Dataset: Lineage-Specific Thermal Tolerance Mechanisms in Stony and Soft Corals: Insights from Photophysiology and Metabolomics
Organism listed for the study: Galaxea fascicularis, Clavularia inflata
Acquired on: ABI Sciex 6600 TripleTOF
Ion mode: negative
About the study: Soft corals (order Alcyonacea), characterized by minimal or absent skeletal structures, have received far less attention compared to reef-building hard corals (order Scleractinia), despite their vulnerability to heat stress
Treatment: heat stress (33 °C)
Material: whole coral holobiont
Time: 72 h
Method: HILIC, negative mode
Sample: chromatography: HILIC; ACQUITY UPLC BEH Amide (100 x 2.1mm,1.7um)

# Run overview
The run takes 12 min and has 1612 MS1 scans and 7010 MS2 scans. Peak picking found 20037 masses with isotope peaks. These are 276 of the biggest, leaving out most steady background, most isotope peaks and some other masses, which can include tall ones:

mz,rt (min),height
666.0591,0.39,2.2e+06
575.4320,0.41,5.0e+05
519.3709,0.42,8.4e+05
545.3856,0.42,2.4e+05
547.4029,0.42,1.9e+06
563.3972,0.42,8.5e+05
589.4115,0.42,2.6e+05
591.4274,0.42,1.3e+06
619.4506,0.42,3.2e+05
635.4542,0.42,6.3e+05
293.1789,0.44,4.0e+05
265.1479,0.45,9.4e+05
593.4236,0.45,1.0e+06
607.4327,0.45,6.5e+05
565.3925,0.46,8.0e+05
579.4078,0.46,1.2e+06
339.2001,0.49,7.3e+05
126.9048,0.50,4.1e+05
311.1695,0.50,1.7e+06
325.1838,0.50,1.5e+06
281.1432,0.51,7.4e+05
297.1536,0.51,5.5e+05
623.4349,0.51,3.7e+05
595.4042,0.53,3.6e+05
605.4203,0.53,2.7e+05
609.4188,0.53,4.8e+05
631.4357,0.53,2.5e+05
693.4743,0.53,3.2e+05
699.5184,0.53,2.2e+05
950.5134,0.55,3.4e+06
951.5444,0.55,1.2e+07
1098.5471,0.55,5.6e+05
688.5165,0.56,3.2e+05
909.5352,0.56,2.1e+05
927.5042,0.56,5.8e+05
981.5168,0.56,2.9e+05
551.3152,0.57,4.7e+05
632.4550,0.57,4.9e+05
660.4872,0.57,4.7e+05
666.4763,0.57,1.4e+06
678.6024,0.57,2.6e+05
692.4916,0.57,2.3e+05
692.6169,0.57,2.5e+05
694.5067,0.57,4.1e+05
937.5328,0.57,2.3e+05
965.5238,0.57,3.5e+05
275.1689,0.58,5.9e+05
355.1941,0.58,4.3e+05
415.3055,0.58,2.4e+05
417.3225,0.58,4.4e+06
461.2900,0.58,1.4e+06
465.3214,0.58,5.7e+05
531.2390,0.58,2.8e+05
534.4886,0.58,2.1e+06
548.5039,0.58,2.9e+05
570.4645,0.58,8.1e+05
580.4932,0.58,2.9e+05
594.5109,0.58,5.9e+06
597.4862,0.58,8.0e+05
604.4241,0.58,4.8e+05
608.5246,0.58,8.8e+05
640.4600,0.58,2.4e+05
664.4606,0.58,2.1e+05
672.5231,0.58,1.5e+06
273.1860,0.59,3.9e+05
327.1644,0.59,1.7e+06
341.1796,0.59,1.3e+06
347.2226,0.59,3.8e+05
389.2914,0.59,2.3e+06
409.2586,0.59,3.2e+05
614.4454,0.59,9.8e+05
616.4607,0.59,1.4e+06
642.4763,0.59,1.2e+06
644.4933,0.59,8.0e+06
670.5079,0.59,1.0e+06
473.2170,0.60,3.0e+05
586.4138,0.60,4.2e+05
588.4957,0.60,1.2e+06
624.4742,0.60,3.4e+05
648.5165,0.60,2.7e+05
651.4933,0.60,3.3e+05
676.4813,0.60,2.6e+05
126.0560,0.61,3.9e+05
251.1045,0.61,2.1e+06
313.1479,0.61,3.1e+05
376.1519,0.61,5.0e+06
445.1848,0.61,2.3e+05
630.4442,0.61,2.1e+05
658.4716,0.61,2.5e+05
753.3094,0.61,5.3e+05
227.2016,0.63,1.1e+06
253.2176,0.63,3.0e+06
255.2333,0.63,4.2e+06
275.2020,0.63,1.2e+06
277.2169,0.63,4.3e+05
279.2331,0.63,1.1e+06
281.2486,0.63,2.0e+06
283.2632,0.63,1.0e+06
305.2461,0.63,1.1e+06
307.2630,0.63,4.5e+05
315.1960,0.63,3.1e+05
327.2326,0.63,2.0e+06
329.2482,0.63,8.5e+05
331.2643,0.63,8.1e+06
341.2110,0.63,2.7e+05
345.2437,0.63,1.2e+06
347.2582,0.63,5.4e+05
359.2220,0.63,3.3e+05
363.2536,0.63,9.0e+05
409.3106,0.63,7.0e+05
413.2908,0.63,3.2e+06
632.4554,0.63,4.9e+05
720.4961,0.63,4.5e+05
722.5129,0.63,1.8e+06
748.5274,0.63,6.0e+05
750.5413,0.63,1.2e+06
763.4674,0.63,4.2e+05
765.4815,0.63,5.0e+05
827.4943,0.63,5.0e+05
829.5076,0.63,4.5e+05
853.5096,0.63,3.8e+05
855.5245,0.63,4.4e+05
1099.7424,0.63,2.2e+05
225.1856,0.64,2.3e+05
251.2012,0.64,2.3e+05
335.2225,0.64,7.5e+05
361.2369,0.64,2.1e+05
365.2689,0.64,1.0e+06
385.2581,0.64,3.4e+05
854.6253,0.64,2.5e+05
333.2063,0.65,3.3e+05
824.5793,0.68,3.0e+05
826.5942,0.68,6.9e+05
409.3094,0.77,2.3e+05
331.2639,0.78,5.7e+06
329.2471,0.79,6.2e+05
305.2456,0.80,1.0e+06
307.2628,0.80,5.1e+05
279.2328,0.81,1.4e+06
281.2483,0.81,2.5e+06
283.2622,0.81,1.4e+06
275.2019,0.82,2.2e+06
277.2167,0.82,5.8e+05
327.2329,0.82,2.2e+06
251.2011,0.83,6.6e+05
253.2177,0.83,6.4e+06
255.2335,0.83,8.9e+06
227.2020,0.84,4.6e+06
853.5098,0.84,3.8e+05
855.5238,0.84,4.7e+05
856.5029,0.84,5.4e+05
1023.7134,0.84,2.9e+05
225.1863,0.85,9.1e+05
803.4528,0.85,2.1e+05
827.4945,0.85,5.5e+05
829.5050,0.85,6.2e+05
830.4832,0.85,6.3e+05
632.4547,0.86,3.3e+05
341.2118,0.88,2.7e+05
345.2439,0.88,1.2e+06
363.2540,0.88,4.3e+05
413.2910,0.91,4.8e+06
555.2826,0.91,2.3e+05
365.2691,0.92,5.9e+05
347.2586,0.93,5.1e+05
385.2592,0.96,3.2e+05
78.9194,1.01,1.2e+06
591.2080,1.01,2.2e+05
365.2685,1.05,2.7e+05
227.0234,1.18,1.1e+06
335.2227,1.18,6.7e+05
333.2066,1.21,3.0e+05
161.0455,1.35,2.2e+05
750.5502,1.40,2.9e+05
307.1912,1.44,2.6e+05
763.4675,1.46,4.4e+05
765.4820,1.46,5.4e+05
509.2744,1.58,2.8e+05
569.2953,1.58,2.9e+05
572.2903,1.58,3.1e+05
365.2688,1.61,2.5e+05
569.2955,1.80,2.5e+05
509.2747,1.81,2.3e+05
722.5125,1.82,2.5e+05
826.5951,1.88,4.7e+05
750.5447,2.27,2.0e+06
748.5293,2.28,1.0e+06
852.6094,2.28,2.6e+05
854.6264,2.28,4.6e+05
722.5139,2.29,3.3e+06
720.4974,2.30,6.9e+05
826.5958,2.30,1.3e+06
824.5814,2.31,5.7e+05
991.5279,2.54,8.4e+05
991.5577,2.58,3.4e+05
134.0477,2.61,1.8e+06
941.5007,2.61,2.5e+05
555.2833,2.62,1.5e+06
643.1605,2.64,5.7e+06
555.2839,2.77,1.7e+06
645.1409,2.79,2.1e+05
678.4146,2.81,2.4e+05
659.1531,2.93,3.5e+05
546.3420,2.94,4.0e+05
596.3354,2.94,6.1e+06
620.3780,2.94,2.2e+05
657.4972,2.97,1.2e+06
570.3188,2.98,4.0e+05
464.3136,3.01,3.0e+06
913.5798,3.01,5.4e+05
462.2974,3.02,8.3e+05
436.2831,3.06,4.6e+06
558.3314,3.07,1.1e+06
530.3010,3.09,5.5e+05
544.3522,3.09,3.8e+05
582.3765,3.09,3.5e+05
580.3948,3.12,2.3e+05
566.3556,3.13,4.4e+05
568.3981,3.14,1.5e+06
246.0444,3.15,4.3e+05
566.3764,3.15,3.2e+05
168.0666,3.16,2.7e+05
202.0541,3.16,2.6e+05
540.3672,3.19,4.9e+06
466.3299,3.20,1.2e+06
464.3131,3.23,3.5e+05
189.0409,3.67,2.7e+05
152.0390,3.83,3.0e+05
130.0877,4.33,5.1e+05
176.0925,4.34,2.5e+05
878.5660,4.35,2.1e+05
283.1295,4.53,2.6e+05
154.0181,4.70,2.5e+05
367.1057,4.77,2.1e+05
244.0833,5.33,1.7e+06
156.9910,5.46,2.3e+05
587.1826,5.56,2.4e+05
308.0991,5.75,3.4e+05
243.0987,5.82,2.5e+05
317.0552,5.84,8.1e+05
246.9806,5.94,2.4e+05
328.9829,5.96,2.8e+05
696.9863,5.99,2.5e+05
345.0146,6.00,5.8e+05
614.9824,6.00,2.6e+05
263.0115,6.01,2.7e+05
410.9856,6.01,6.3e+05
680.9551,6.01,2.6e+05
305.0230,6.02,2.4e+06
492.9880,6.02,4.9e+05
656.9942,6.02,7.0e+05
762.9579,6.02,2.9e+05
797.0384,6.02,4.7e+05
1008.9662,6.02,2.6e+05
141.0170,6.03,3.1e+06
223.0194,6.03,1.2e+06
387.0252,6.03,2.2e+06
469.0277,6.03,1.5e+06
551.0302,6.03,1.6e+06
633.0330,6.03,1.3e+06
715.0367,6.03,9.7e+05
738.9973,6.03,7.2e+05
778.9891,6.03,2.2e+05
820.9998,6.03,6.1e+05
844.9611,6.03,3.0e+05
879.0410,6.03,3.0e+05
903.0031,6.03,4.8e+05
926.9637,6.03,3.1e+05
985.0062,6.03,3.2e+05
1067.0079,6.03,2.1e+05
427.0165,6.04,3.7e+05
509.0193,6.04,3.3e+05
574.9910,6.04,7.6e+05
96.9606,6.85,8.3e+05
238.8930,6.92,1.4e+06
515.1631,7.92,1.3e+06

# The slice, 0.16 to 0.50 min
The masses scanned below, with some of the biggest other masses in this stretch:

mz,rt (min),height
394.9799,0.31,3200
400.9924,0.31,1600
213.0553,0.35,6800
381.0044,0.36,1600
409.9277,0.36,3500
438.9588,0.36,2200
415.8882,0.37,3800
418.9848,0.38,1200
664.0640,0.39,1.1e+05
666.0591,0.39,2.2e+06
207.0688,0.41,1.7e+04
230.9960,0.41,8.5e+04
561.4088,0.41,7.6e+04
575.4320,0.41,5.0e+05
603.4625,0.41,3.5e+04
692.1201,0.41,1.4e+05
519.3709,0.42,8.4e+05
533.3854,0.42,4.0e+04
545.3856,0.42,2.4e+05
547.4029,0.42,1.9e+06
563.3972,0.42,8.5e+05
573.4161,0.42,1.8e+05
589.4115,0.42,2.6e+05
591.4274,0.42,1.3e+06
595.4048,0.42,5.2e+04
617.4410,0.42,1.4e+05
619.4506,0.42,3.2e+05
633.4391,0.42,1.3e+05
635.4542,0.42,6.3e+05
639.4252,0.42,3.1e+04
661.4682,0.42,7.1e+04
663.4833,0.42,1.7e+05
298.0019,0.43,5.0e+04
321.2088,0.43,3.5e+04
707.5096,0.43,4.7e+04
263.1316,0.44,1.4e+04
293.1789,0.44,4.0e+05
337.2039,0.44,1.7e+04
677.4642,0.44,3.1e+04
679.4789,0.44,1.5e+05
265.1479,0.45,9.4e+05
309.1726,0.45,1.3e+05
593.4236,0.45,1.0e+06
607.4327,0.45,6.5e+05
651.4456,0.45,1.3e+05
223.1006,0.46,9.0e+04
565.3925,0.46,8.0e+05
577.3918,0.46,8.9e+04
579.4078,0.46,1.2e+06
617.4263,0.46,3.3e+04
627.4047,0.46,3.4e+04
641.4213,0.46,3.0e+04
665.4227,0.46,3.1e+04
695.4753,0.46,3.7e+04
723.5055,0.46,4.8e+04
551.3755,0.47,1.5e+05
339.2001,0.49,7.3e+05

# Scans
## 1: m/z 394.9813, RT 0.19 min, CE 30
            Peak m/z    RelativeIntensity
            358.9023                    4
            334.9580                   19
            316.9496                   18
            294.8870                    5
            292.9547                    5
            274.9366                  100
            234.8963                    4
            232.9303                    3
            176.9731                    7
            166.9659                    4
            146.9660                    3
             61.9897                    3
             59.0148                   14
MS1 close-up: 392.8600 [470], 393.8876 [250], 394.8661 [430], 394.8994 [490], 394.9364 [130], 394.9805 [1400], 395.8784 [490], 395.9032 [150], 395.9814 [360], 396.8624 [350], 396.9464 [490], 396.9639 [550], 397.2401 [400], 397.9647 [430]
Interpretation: Likely inorganic or metal-containing ion. Confidence 0.80.

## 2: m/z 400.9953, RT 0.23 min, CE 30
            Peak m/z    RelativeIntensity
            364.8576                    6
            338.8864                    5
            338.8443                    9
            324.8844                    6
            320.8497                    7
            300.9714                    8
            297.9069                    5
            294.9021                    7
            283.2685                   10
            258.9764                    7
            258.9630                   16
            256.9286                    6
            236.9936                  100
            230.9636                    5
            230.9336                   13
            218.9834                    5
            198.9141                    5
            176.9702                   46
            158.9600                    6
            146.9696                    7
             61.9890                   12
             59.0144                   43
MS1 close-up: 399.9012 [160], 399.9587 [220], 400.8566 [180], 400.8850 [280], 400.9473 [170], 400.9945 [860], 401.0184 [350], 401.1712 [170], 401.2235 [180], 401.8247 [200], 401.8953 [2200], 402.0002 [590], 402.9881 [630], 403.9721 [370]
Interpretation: Low-mass fragments fit 59.0144 C2H3O2-. No formula scored well. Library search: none. The spectrum may be mixed.

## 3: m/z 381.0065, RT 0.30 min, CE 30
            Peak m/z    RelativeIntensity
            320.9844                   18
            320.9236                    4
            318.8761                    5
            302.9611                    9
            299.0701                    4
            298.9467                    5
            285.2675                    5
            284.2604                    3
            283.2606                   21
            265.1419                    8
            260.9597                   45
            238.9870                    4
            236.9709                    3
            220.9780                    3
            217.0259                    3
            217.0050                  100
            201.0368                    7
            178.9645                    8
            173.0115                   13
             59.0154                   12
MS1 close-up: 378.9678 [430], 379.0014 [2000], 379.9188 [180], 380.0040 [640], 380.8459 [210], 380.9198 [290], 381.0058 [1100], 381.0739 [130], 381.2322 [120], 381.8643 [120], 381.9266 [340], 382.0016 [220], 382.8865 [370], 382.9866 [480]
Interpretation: Ranked ion formulas (unconfirmed): C11H13N2O9S2- 0.30. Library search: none. The spectrum may be mixed.

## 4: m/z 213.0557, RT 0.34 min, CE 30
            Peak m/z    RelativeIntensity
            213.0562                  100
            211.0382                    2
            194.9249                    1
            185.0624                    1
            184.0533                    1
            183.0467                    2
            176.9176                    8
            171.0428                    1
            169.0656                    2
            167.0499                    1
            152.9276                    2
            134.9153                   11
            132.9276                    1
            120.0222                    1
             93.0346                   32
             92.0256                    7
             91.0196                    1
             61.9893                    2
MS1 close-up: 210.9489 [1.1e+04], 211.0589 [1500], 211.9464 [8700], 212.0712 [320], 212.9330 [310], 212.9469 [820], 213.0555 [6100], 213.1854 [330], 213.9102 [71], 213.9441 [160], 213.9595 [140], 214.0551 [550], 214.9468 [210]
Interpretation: Likely formula C13H10O3 ([M-H]-, ion C13H9O3-). This scan alone may not settle the call. Confidence 0.88.
Ranked candidates for C13H10O3 [M-H]-:
3-Phenoxybenzoic acid, O=C(O)c1cccc(Oc2ccccc2)c1 0.35
4-phenoxybenzoic acid, O=C(O)c1ccc(Oc2ccccc2)cc1 0.09
2-Phenoxybenzoic acid, O=C(O)c1ccccc1Oc1ccccc1 0.04
something else 0.52
Peaks:
92.0256: C6H4O-•
93.0346: C6H5O- loss of C7H4O2
169.0656: C12H9O- loss of CO2
213.0562: C13H9O3- (precursor)

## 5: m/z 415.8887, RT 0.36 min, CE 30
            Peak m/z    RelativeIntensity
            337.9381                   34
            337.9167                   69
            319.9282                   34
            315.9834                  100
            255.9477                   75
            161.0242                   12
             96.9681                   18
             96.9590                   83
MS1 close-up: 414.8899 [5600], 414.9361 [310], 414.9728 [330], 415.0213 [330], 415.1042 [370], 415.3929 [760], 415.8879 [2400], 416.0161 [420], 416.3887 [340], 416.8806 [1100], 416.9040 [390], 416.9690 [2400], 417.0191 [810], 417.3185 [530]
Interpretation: Likely inorganic or metal-containing ion. This scan alone may not settle the call. Confidence 0.78.

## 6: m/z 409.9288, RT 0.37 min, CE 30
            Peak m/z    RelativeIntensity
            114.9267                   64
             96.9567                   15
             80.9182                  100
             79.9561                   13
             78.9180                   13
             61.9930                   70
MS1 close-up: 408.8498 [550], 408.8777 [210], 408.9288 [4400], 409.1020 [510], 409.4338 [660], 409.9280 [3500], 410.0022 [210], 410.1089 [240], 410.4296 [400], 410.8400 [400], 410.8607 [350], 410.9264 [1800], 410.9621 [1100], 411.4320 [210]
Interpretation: Likely inorganic or metal-containing ion. Confidence 0.80.

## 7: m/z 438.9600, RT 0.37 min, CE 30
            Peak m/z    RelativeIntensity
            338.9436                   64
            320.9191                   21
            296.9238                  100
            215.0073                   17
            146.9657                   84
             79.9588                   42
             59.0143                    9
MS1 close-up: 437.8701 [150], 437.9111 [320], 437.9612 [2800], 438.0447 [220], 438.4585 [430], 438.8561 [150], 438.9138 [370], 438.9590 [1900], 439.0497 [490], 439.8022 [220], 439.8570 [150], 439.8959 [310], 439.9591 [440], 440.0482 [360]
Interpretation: Likely inorganic or metal-containing ion. This scan alone may not settle the call. Confidence 0.73.

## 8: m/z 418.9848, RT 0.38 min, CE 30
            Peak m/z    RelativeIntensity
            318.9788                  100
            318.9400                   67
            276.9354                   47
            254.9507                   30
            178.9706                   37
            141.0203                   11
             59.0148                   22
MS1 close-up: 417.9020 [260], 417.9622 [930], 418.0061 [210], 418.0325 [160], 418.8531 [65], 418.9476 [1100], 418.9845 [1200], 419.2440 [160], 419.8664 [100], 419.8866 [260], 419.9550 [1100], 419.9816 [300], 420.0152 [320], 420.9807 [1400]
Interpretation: Low-mass fragments fit 141.0203 C6H5O4-, 59.0148 C2H3O2-. No formula scored well. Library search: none. The spectrum may be mixed.

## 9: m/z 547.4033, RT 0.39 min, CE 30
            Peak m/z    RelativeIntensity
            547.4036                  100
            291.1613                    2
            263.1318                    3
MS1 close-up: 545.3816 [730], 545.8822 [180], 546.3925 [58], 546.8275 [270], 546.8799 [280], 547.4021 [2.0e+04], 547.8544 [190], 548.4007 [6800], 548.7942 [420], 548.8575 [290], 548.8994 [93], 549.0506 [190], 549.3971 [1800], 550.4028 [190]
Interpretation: Ion formula probably C33H55O6-. This scan alone may not settle the call.

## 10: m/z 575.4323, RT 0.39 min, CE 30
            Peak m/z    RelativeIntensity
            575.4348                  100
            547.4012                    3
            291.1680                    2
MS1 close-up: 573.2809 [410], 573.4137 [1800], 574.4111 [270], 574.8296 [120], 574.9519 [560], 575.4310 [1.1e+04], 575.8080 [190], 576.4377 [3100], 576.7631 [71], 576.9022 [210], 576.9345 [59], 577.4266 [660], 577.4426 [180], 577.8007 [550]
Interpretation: Ion formula probably C35H59O6-. Another ion of the same compound would help confirm this. Confidence 0.68.
Peaks:
547.4012: C33H55O6- loss of C2H4
575.4348: C35H59O6- (precursor)

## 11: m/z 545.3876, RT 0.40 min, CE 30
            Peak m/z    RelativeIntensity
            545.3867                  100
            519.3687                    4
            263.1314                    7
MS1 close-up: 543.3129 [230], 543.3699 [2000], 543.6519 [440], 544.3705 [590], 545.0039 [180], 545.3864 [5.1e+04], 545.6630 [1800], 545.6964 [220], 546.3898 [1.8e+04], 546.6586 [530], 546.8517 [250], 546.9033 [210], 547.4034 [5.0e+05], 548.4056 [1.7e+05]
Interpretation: Ion formula probably C33H53O6-. This scan alone may not settle the call.

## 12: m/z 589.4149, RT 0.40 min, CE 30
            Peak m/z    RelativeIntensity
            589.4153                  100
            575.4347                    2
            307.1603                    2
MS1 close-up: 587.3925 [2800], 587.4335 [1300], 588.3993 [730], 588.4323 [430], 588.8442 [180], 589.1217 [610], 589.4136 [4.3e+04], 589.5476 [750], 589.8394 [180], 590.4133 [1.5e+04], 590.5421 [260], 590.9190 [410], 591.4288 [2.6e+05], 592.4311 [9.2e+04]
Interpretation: Ion formula probably C32H63O5P2-.

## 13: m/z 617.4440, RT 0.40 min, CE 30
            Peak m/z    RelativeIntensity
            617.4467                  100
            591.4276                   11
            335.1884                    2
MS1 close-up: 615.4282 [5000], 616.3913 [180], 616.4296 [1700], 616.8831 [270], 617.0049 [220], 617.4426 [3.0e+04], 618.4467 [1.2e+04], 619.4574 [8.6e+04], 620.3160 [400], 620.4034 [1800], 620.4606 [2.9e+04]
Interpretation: Ion formula probably C37H61O7-. Another ion of the same compound would help confirm this. Confidence 0.75.
Peaks:
335.1884: C19H27O5-
591.4276: C35H59O7- loss of C2H2
617.4467: C37H61O7- (precursor)

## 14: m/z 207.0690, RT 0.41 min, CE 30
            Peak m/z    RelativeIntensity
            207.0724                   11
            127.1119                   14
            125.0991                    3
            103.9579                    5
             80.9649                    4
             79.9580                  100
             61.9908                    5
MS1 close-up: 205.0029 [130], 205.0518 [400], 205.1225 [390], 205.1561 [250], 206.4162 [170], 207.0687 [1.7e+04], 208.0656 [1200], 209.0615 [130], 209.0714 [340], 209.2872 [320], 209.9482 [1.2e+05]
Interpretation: Likely formula C8H16O4S ([M-H]-, ion C8H15O4S-). Confidence 0.93.
Peaks:
80.9649: HO3S- loss of C8H14O
127.1119: C8H15O- loss of SO3

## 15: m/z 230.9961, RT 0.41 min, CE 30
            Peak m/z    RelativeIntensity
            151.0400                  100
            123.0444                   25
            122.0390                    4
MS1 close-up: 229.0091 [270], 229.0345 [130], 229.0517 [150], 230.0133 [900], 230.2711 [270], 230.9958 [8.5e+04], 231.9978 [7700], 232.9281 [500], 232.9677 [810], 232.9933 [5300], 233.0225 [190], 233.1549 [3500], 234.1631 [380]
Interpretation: Likely formula C8H8O6S ([M-H]-, ion C8H7O6S-). Confidence 1.00.
Peaks:
123.0444: C7H7O2- loss of CO4S
151.0400: C8H7O3- loss of SO3

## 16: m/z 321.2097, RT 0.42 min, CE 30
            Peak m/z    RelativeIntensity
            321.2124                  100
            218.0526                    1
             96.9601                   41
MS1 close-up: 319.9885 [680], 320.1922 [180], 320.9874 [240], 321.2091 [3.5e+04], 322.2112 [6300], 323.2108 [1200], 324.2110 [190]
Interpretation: [M-H]- of C16H34O4S; a weak lead is Hexadecyl sulfate, CCCCCCCCCCCCCCCCOS(=O)(=O)O or something close to it. Confidence 0.54.
Ranked candidates for C16H34O4S [M-H]-:
Hexadecyl sulfate, CCCCCCCCCCCCCCCCOS(=O)(=O)O 0.29
2-hexyldecyl hydrogen sulfate, CCCCCCCCC(CCCCCC)COS(=O)(=O)O 0.09
hexadecan-8-yl hydrogen sulfate, CCCCCCCCC(CCCCCCC)OS(=O)(=O)O 0.08
hexadecan-7-yl hydrogen sulfate, CCCCCCCCCC(CCCCCC)OS(=O)(=O)O 0.07
13-methylpentadecyl hydrogen sulfate, CCC(C)CCCCCCCCCCCCOS(=O)(=O)O 0.04
something else 0.43
Peaks:
96.9601: HO4S-
321.2124: C16H33O4S- (precursor)

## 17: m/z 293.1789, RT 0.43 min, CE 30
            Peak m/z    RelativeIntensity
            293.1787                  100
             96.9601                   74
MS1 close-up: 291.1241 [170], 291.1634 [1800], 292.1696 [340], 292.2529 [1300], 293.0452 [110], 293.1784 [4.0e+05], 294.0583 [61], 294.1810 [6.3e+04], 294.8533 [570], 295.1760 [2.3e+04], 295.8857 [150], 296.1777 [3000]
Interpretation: Likely formula C14H30O4S ([M-H]-, ion C14H29O4S-). Confidence 0.98.
Peaks:
96.9601: HO4S- loss of C14H28
293.1787: C14H29O4S- (precursor)

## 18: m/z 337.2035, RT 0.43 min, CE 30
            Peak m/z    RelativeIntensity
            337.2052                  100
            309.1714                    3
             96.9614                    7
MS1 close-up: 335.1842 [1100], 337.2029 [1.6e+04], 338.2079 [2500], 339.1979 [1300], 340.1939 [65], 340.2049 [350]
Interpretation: Ion formula probably C16H33O5S-. Another ion of the same compound would help confirm this.

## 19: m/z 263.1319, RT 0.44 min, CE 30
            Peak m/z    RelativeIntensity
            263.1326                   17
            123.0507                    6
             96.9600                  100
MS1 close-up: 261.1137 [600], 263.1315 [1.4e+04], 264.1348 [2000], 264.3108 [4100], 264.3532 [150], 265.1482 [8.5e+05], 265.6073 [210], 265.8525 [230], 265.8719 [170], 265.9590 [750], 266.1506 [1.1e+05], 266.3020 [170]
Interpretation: Composition C12H23O4S-; not identified further. Another ion of the same compound would help confirm this. Confidence 0.92.
Peaks:
96.9600: HO4S- loss of C12H22
263.1326: C12H23O4S- (precursor)

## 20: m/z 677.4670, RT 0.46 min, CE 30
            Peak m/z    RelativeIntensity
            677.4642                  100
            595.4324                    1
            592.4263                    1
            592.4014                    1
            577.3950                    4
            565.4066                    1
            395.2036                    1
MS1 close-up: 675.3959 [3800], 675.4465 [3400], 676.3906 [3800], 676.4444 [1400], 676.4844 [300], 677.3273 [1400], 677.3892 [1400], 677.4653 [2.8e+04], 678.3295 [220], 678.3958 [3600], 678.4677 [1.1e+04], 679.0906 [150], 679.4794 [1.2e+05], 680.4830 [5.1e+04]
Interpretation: Elutes with scan 13, and the two masses fit one molecule, C37H62O7, as [M-H]- there and [M+CH3COO]- here. Without that clue: Ranked ion formulas (unconfirmed): C45H61N2O3- 0.10. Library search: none.

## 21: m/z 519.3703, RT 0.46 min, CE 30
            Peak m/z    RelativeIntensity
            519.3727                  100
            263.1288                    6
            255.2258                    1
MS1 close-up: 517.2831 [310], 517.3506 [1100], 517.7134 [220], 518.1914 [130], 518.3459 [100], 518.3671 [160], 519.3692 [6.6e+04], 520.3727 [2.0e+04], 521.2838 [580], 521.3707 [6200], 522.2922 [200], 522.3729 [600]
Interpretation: Composition C31H51O6-; not identified further. This scan alone may not settle the call. Confidence 0.95.
Peaks:
263.1288: C15H19O4-
519.3727: C31H51O6- (precursor)

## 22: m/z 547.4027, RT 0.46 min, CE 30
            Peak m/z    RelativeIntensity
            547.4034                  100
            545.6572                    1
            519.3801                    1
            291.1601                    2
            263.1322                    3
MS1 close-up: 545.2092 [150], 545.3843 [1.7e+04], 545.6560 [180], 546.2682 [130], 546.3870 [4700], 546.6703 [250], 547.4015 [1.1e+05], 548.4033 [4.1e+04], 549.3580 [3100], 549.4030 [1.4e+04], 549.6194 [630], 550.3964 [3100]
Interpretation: Ion formula probably C33H55O6-. This scan alone may not settle the call.

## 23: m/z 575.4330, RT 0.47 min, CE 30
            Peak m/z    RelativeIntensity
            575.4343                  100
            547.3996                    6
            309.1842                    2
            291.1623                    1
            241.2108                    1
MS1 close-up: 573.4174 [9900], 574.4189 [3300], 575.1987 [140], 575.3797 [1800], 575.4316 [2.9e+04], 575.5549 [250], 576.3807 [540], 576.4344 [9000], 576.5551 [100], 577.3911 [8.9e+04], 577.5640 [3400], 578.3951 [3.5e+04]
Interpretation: Ion formula probably C35H59O6-. Confidence 0.60.
Peaks:
309.1842: C21H25O2-
547.3996: C33H55O6- loss of C2H4
575.4343: C35H59O6- (precursor)

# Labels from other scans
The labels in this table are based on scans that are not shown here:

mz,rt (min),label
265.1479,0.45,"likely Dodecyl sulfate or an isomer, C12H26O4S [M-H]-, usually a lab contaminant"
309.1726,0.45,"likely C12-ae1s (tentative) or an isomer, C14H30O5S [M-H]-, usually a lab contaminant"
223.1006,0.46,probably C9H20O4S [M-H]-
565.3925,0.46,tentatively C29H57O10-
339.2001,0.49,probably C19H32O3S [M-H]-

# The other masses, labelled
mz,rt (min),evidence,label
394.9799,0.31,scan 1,probably an inorganic or metal-containing ion
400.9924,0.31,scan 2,unassigned
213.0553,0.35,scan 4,probably C13H10O3 [M-H]-
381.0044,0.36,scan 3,unassigned
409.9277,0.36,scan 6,probably an inorganic or metal-containing ion
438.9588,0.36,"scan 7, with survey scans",probably an isotope peak of 436.9619
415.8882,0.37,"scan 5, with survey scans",probably an isotope peak of 413.8897
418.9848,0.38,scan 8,unassigned
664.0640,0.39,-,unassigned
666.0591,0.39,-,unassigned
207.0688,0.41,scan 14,probably C8H16O4S [M-H]-
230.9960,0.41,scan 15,probably C8H8O6S [M-H]-
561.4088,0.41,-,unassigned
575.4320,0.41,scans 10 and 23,tentatively C35H59O6-
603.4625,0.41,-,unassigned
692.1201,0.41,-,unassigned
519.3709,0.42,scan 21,probably C31H51O6-
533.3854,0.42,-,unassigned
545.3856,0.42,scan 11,tentatively C33H53O6-
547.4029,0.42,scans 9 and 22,tentatively C33H55O6-
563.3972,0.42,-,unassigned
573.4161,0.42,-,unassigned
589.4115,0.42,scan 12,tentatively C32H63O5P2-
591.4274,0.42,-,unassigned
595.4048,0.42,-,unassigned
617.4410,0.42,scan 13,tentatively C37H61O7-
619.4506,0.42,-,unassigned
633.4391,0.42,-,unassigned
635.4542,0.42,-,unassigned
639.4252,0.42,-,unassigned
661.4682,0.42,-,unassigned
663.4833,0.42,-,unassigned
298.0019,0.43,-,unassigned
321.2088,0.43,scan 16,"tentatively Hexadecyl sulfate or an isomer, C16H34O4S [M-H]-, usually a lab contaminant"
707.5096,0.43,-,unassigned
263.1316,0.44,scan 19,probably C12H23O4S-
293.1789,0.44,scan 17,probably C14H30O4S [M-H]-
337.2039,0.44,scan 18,tentatively C16H33O5S-
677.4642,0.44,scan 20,unassigned
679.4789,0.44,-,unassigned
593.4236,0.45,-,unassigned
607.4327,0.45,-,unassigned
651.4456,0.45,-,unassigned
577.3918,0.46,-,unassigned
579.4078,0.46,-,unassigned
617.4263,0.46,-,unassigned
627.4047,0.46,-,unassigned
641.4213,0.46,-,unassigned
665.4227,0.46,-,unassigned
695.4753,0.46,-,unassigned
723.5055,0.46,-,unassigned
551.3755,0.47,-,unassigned